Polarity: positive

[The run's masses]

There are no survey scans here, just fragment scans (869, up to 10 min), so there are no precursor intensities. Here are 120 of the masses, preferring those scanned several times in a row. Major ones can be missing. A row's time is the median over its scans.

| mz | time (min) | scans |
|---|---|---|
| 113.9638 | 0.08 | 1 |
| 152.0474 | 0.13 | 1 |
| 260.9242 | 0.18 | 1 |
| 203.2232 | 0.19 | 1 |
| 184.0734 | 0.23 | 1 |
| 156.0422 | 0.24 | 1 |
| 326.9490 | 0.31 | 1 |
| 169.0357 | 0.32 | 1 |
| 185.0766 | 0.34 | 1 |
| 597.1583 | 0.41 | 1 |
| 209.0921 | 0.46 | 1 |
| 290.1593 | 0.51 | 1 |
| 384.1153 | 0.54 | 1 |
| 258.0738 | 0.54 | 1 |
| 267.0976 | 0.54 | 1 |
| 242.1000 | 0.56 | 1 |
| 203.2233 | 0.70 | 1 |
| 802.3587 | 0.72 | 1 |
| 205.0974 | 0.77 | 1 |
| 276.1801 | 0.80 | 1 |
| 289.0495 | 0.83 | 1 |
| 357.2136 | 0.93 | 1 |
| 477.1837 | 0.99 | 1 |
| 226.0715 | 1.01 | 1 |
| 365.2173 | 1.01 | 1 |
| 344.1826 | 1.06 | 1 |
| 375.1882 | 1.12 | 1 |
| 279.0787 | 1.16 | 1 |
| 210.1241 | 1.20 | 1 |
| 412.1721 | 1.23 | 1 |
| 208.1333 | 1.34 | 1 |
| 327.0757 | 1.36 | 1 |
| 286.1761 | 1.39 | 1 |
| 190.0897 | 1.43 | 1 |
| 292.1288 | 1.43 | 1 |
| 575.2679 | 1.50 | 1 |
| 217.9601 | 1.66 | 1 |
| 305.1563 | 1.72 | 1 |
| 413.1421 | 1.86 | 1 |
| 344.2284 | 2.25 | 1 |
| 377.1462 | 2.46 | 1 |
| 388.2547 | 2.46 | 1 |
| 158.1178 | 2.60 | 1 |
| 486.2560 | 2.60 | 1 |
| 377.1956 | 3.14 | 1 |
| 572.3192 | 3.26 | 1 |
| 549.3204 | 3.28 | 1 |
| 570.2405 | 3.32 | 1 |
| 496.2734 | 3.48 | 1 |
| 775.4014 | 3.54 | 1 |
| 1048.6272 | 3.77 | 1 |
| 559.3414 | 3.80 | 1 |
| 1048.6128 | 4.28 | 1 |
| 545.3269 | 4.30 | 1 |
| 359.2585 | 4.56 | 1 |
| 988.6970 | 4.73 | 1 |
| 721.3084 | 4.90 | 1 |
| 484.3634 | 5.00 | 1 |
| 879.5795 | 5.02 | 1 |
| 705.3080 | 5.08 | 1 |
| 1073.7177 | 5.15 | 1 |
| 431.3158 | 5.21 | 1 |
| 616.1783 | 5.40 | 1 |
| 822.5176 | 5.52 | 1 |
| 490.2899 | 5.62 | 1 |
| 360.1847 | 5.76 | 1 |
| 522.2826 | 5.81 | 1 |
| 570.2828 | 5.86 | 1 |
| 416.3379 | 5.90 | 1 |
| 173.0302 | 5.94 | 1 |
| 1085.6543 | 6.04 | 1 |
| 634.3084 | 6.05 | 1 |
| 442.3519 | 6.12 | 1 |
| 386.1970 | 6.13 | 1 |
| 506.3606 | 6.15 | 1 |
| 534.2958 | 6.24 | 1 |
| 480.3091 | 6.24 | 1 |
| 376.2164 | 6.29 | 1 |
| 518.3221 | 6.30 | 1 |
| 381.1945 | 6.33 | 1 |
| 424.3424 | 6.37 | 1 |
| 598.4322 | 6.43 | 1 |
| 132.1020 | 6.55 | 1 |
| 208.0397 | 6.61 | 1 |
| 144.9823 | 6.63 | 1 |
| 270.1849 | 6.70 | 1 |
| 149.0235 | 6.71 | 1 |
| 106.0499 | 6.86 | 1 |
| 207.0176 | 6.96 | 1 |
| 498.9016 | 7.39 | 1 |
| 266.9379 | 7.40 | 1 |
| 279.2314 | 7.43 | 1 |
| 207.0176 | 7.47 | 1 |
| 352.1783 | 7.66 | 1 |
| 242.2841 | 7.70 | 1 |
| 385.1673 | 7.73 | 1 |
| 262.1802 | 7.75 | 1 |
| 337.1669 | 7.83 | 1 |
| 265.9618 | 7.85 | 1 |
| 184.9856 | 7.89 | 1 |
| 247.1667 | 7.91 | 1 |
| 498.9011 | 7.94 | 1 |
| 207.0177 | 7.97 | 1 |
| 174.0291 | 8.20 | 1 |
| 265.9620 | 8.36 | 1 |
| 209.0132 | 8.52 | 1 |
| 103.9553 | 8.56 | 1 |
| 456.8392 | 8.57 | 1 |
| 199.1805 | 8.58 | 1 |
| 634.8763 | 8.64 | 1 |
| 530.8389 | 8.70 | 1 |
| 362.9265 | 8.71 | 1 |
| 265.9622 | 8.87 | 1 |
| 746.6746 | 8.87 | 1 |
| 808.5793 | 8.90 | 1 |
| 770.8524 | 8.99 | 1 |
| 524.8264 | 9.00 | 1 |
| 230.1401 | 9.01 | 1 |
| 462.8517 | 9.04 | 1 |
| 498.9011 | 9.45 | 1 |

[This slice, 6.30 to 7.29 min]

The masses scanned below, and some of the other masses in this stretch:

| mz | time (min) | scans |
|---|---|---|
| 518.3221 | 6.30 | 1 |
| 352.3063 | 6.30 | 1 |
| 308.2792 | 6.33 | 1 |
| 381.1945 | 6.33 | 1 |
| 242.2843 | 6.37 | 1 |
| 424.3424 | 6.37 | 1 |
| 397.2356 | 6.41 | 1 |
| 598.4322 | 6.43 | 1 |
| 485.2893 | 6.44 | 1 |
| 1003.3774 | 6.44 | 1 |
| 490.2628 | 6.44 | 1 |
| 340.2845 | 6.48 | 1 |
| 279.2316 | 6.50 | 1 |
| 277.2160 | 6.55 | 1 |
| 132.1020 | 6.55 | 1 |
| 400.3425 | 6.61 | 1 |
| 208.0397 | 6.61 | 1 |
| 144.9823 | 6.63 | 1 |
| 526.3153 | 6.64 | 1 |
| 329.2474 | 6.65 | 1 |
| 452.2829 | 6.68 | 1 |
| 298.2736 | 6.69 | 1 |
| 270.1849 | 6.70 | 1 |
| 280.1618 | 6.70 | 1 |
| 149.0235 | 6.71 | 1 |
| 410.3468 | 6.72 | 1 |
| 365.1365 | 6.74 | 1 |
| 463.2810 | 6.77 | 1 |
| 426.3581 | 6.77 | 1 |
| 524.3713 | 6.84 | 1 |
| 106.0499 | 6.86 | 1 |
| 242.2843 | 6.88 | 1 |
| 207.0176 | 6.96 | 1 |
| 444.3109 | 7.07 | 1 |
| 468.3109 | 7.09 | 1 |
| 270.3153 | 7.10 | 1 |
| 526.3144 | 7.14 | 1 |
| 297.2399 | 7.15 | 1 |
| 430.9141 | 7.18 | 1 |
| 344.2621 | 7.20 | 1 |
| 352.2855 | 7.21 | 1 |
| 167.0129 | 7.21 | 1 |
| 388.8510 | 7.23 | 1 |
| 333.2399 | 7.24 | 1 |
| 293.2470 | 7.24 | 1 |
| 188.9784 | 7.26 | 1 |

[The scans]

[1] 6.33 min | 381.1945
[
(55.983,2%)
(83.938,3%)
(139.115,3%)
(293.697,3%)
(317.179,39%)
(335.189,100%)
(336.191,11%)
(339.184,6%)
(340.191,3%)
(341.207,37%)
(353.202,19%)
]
Precursor loses CH2O2 to 335.189, CH2O2 + H2O to 317.179.

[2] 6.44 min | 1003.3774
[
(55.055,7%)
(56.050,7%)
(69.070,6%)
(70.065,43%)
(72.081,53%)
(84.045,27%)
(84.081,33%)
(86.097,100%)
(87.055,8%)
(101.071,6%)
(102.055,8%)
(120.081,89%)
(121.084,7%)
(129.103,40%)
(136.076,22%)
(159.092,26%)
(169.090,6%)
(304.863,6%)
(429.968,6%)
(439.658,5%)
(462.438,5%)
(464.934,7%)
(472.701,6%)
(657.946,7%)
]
By mass alone: 159.092 C10H11N2+, 136.076 C8H10NO+, 129.103 C6H13N2O+, 120.081 C8H10N+, 102.055 C4H8NO2+, 101.071 C4H9N2O+, 87.055 C3H7N2O+, 86.097 C5H12N+, 84.081 C5H10N+, 84.045 C4H6NO+, 72.081 C4H10N+, 70.065 C4H8N+, 69.070 C5H9+, 56.050 C3H6N+, 55.055 C4H7+. Possible markers: 159.092 (tryptophan immonium), 136.076 (tyrosine immonium), 120.081 (phenylalanine immonium).

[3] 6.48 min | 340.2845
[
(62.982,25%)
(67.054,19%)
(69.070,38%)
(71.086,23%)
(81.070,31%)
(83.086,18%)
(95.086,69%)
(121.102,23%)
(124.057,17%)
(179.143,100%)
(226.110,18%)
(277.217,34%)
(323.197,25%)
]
Tentatively CCCCCc1oc(CCCCCCCCC(=O)O)c(C)c1C or a related isomer (C20H34O3, [M+NH4]+). Estimated probability 0.51.
Ranked candidates for C20H34O3 [M+NH4]+: CCCCCc1oc(CCCCCCCCC(=O)O)c(C)c1C 0.37; 9-(5-hexyl-3-methylfuran-2-yl)nonanoic acid, CCCCCCc1cc(C)c(CCCCCCCCC(=O)O)o1 0.27; 9-(5-heptylfuran-2-yl)nonanoic acid, CCCCCCCc1ccc(CCCCCCCCC(=O)O)o1 0.03; something else 0.33
Peak formulas, by exact mass: m/z 67.054 C5H7+; m/z 69.070 C5H9+; m/z 71.086 C5H11+; m/z 81.070 C6H9+; m/z 83.086 C6H11+; m/z 95.086 C7H11+; m/z 121.102 C9H13+; m/z 179.143 C12H19O+ (C8H19NO2 lost); m/z 277.217 C18H29O2+

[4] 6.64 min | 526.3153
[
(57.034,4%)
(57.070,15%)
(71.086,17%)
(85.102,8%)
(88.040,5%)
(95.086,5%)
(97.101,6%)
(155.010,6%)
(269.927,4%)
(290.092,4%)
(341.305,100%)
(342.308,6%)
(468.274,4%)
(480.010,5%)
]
Composition C24H49NO9P+; not identified further. Estimated probability 1.00. Class: Glycerophospholipids.
Peak formulas, by exact mass: m/z 57.070 C4H9+; m/z 71.086 C5H11+; m/z 85.102 C6H13+; m/z 88.040 C3H6NO2+; m/z 95.086 C7H11+; m/z 97.101 C7H13+; m/z 155.010 C3H8O5P+; m/z 341.305 C21H41O3+ (C3H8NO6P lost)

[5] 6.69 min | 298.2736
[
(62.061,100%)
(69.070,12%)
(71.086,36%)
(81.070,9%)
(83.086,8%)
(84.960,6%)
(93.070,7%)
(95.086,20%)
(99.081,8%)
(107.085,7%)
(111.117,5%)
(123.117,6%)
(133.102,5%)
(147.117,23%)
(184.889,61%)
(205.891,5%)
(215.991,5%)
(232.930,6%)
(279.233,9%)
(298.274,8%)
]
Lipid: NAE 16:1 (C18H35NO2, [M+H]+).
Peak formulas, by exact mass: m/z 62.061 C2H8NO+; m/z 69.070 C5H9+; m/z 71.086 C5H11+; m/z 81.070 C6H9+; m/z 83.086 C6H11+; m/z 93.070 C7H9+; m/z 95.086 C7H11+; m/z 99.081 C6H11O+ (C12H25NO lost); m/z 107.085 C8H11+; m/z 111.117 C8H15+ (C10H21NO2 lost); m/z 123.117 C9H15+ (C9H21NO2 lost); m/z 147.117 C11H15+; m/z 298.274 C18H36NO2+ precursor

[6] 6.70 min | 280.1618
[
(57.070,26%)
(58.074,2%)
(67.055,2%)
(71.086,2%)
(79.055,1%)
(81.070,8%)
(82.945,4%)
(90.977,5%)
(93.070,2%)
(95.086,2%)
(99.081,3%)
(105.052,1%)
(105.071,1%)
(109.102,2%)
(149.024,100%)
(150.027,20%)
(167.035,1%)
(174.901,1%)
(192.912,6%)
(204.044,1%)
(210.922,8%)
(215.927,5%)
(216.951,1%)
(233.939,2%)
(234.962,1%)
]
Tentatively Dibutyl phthalate, CCCCOC(=O)c1ccccc1C(=O)OCCCC or a related isomer (C16H22O4, [M+H]+). What was isolated is the M+1 isotope of that ion. Estimated probability 0.51.

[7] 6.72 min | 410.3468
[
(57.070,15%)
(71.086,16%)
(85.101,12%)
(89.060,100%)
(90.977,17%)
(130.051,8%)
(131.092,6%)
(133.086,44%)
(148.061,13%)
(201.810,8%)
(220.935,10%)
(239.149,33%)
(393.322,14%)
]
Ion C21H48NO6+, likely [M+NH4]+ of C21H44O6; structure open. Estimated probability 0.97. Class: Organooxygen compounds.
Ranked candidates for C21H44O6 [M+NH4]+: 2-[2-[2-[2-(2-undecoxyethoxy)ethoxy]ethoxy]ethoxy]ethanol, CCCCCCCCCCCOCCOCCOCCOCCOCCO 0.56; CC(C)CCCCCCCCOCCOCCOCCOCCOCCO 0.06; CCCCCCCC(C)CCOCCOCCOCCOCCOCCO 0.05; CCC(C)CCCCCCCOCCOCCOCCOCCOCCO 0.05; something else 0.28
Peak formulas, by exact mass: m/z 57.070 C4H9+; m/z 71.086 C5H11+; m/z 85.101 C6H13+; m/z 239.149 C10H23O6+ (C11H25N lost); m/z 393.322 C21H45O6+ (NH3 lost)

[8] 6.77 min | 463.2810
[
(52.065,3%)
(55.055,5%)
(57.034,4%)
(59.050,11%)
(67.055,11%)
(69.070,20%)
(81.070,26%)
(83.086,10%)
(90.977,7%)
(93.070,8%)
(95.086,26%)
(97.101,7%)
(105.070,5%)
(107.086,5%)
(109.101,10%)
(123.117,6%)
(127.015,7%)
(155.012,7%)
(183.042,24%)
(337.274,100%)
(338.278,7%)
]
Ion C23H44O7P+, likely [M+H]+ of C23H43O7P; structure open. Estimated probability 0.97. Class: Glycerophospholipids.
Ranked candidates for C23H43O7P [M+H]+: CCCCCC=CCC=CCCCCCCCC(=O)OCC(O)COP(=O)(O)OCC 0.50; CCCCCC=CCC=CCCCCCCCC(=O)OC(CO)COP(=O)(O)OCC (in silico) 0.03; something else 0.47
Peak formulas, by exact mass: m/z 55.055 C4H7+; m/z 59.050 C3H7O+; m/z 67.055 C5H7+; m/z 69.070 C5H9+; m/z 81.070 C6H9+; m/z 83.086 C6H11+; m/z 93.070 C7H9+; m/z 95.086 C7H11+; m/z 97.101 C7H13+; m/z 105.070 C8H9+; m/z 107.086 C8H11+; m/z 109.101 C8H13+; m/z 123.117 C9H15+; m/z 127.015 C2H8O4P+; m/z 183.042 C5H12O5P+; m/z 337.274 C21H37O3+ (C2H7O4P lost)

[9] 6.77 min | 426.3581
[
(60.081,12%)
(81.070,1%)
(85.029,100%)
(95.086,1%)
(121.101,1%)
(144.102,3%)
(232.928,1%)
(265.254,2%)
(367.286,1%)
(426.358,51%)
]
Lipid: CAR 18:1 (C25H47NO4, [M+H]+).
Peak formulas, by exact mass: m/z 60.081 C3H10N+; m/z 85.029 C4H5O2+; m/z 426.358 C25H48NO4+ precursor

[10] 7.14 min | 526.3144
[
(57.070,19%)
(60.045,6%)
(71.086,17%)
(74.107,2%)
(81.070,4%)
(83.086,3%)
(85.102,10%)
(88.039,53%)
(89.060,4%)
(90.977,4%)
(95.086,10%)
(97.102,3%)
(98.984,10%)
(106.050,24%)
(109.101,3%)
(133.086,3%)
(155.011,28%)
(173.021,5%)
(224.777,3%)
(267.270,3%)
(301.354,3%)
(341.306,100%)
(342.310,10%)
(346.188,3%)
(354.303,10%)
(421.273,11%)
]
Tentatively the lipid LPS 18:0 (C24H48NO9P, [M+H]+). Estimated probability 0.69.
Peak formulas, by exact mass: m/z 57.070 C4H9+; m/z 60.045 C2H6NO+; m/z 71.086 C5H11+; m/z 81.070 C6H9+; m/z 85.102 C6H13+; m/z 88.039 C3H6NO2+; m/z 89.060 C4H9O2+; m/z 95.086 C7H11+; m/z 98.984 H4O4P+; m/z 106.050 C3H8NO3+; m/z 155.011 C3H8O5P+; m/z 173.021 C3H10O6P+; m/z 341.306 C21H41O3+ (C3H8NO6P lost); m/z 421.273 C21H42O6P+ (C3H7NO3 lost)

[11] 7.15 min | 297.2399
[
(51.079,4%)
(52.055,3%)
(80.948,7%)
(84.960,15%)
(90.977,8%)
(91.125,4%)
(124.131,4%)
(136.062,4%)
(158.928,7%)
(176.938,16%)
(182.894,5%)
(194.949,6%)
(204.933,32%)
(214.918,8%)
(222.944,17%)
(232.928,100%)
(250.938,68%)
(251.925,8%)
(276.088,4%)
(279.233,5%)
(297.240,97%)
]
Likely inorganic or metal-containing ion. Estimated probability 0.80.

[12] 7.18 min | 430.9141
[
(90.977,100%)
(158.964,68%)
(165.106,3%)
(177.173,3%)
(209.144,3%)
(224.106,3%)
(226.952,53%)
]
Likely salt cluster ion. Estimated probability 0.84.

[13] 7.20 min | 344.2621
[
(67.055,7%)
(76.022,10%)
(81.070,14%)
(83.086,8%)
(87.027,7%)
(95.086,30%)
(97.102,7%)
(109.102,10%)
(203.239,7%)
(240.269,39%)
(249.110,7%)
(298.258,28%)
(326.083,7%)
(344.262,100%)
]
Ion C19H38NO2S+, likely [M+H]+ of C19H37NO2S; structure open. Estimated probability 0.86. Class: Carboxylic acids and derivatives.
Ranked candidates for C19H37NO2S [M+H]+: CCCCCCCCCCCCCCCC1NC(C(=O)O)CS1 (in silico) 0.21; something else 0.79
Peak formulas, by exact mass: m/z 67.055 C5H7+; m/z 76.022 C2H6NS+; m/z 81.070 C6H9+; m/z 83.086 C6H11+; m/z 87.027 C4H7S+; m/z 95.086 C7H11+; m/z 97.102 C7H13+; m/z 109.102 C8H13+; m/z 240.269 C16H34N+ (C3H4O2S lost); m/z 298.258 C18H36NS+ (CH2O2 lost); m/z 344.262 C19H38NO2S+ precursor

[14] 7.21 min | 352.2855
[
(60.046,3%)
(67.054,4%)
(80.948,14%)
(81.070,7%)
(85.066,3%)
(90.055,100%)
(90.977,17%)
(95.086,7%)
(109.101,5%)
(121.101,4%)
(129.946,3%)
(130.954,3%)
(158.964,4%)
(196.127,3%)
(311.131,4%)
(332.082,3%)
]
Tentatively the lipid FA 18:2 amide of alanine (C21H37NO3, [M+H]+). Estimated probability 0.67.
Peak formulas, by exact mass: m/z 67.054 C5H7+; m/z 81.070 C6H9+; m/z 90.055 C3H8NO2+; m/z 95.086 C7H11+; m/z 109.101 C8H13+

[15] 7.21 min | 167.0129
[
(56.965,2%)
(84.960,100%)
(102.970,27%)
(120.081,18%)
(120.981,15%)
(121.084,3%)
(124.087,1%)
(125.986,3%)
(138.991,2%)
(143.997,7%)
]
Likely calcium adduct ion: CaC5H7N2O2+. Estimated probability 0.86.

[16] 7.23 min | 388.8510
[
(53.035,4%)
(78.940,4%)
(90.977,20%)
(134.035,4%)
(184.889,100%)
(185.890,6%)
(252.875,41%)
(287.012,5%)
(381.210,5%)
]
Likely inorganic or metal-containing ion. Estimated probability 0.80.

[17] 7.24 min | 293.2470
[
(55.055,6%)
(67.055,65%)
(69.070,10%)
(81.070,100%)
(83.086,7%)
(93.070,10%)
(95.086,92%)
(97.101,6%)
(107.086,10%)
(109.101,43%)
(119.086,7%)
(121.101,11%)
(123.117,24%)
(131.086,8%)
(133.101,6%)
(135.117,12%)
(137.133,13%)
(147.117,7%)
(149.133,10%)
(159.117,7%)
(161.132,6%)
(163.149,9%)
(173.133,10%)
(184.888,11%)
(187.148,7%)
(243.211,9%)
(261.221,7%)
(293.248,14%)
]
Tentatively the lipid FA 18:3 methyl ester (C19H32O2, [M+H]+). Estimated probability 0.84.
Peak formulas, by exact mass: m/z 55.055 C4H7+; m/z 67.055 C5H7+; m/z 69.070 C5H9+; m/z 81.070 C6H9+; m/z 83.086 C6H11+; m/z 93.070 C7H9+; m/z 95.086 C7H11+ (C12H22O2 lost); m/z 97.101 C7H13+ (C12H20O2 lost); m/z 107.086 C8H11+ (C11H22O2 lost); m/z 109.101 C8H13+ (C11H20O2 lost); m/z 119.086 C9H11+ (C10H22O2 lost); m/z 121.101 C9H13+ (C10H20O2 lost); m/z 123.117 C9H15+ (C10H18O2 lost); m/z 131.086 C10H11+; m/z 133.101 C10H13+ (C9H20O2 lost); m/z 135.117 C10H15+ (C9H18O2 lost); m/z 137.133 C10H17+ (C9H16O2 lost); m/z 147.117 C11H15+ (C8H18O2 lost); m/z 149.133 C11H17+ (C8H16O2 lost); m/z 159.117 C12H15+; m/z 161.132 C12H17+ (C7H16O2 lost); m/z 163.149 C12H19+ (C7H14O2 lost); m/z 243.211 C18H27+; m/z 261.221 C18H29O+ (CH4O lost); m/z 293.248 C19H33O2+ precursor

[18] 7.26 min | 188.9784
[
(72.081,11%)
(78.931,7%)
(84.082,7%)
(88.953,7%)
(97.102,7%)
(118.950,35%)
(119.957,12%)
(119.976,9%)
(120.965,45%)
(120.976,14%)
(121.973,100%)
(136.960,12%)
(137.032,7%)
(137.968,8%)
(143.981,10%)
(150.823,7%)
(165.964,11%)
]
Likely inorganic or metal-containing ion. Estimated probability 0.80.

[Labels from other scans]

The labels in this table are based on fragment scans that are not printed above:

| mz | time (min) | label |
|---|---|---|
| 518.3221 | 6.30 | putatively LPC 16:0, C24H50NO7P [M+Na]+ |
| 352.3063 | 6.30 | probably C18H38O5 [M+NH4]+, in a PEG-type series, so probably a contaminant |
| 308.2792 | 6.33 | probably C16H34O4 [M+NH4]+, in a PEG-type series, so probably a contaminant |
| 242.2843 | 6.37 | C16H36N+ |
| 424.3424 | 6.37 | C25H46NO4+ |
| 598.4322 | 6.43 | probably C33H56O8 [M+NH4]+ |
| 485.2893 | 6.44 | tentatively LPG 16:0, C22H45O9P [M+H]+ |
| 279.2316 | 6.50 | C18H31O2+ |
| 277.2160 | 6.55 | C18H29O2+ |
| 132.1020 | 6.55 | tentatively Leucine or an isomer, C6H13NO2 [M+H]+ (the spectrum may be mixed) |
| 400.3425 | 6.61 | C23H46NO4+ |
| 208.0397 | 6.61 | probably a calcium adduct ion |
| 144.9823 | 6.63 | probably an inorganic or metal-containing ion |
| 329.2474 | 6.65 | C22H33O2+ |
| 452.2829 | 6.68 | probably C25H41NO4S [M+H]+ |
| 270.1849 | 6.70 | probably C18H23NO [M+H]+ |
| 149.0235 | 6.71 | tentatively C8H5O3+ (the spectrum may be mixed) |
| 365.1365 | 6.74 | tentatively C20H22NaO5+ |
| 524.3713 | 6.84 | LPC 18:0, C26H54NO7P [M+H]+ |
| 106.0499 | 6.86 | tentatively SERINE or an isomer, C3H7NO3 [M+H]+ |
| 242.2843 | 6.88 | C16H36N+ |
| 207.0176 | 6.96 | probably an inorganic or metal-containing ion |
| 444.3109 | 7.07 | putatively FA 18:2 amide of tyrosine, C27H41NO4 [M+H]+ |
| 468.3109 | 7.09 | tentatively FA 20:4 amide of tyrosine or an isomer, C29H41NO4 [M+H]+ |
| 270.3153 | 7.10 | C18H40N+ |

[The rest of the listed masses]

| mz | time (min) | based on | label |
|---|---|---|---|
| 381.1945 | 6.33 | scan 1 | not assigned |
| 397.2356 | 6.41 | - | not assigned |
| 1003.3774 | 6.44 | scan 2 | not assigned |
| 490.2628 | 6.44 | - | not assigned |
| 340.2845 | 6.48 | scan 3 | tentatively CCCCCc1oc(CCCCCCCCC(=O)O)c(C)c1C or an isomer, C20H34O3 [M+NH4]+ |
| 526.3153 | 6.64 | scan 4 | C24H49NO9P+ |
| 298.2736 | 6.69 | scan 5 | NAE 16:1, C18H35NO2 [M+H]+ |
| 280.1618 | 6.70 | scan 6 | perhaps an isotope peak of C16H23O4+ |
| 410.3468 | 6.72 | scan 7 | probably C21H44O6 [M+NH4]+ |
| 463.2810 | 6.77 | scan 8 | probably C23H43O7P [M+H]+ |
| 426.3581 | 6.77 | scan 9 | CAR 18:1, C25H47NO4 [M+H]+ |
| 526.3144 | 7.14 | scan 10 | tentatively LPS 18:0, C24H48NO9P [M+H]+ |
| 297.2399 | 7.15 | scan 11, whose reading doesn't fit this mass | not assigned |
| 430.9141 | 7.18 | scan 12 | probably a salt cluster ion |
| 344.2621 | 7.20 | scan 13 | probably C19H37NO2S [M+H]+ |
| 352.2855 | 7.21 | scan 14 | tentatively FA 18:2 amide of alanine, C21H37NO3 [M+H]+ |
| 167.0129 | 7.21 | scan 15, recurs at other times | probably a calcium adduct ion (perhaps background, or a peak's tail) |
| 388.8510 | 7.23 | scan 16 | probably an inorganic or metal-containing ion |
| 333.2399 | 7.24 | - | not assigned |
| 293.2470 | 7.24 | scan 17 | tentatively FA 18:3 methyl ester, C19H32O2 [M+H]+ |
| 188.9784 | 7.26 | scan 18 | probably an inorganic or metal-containing ion |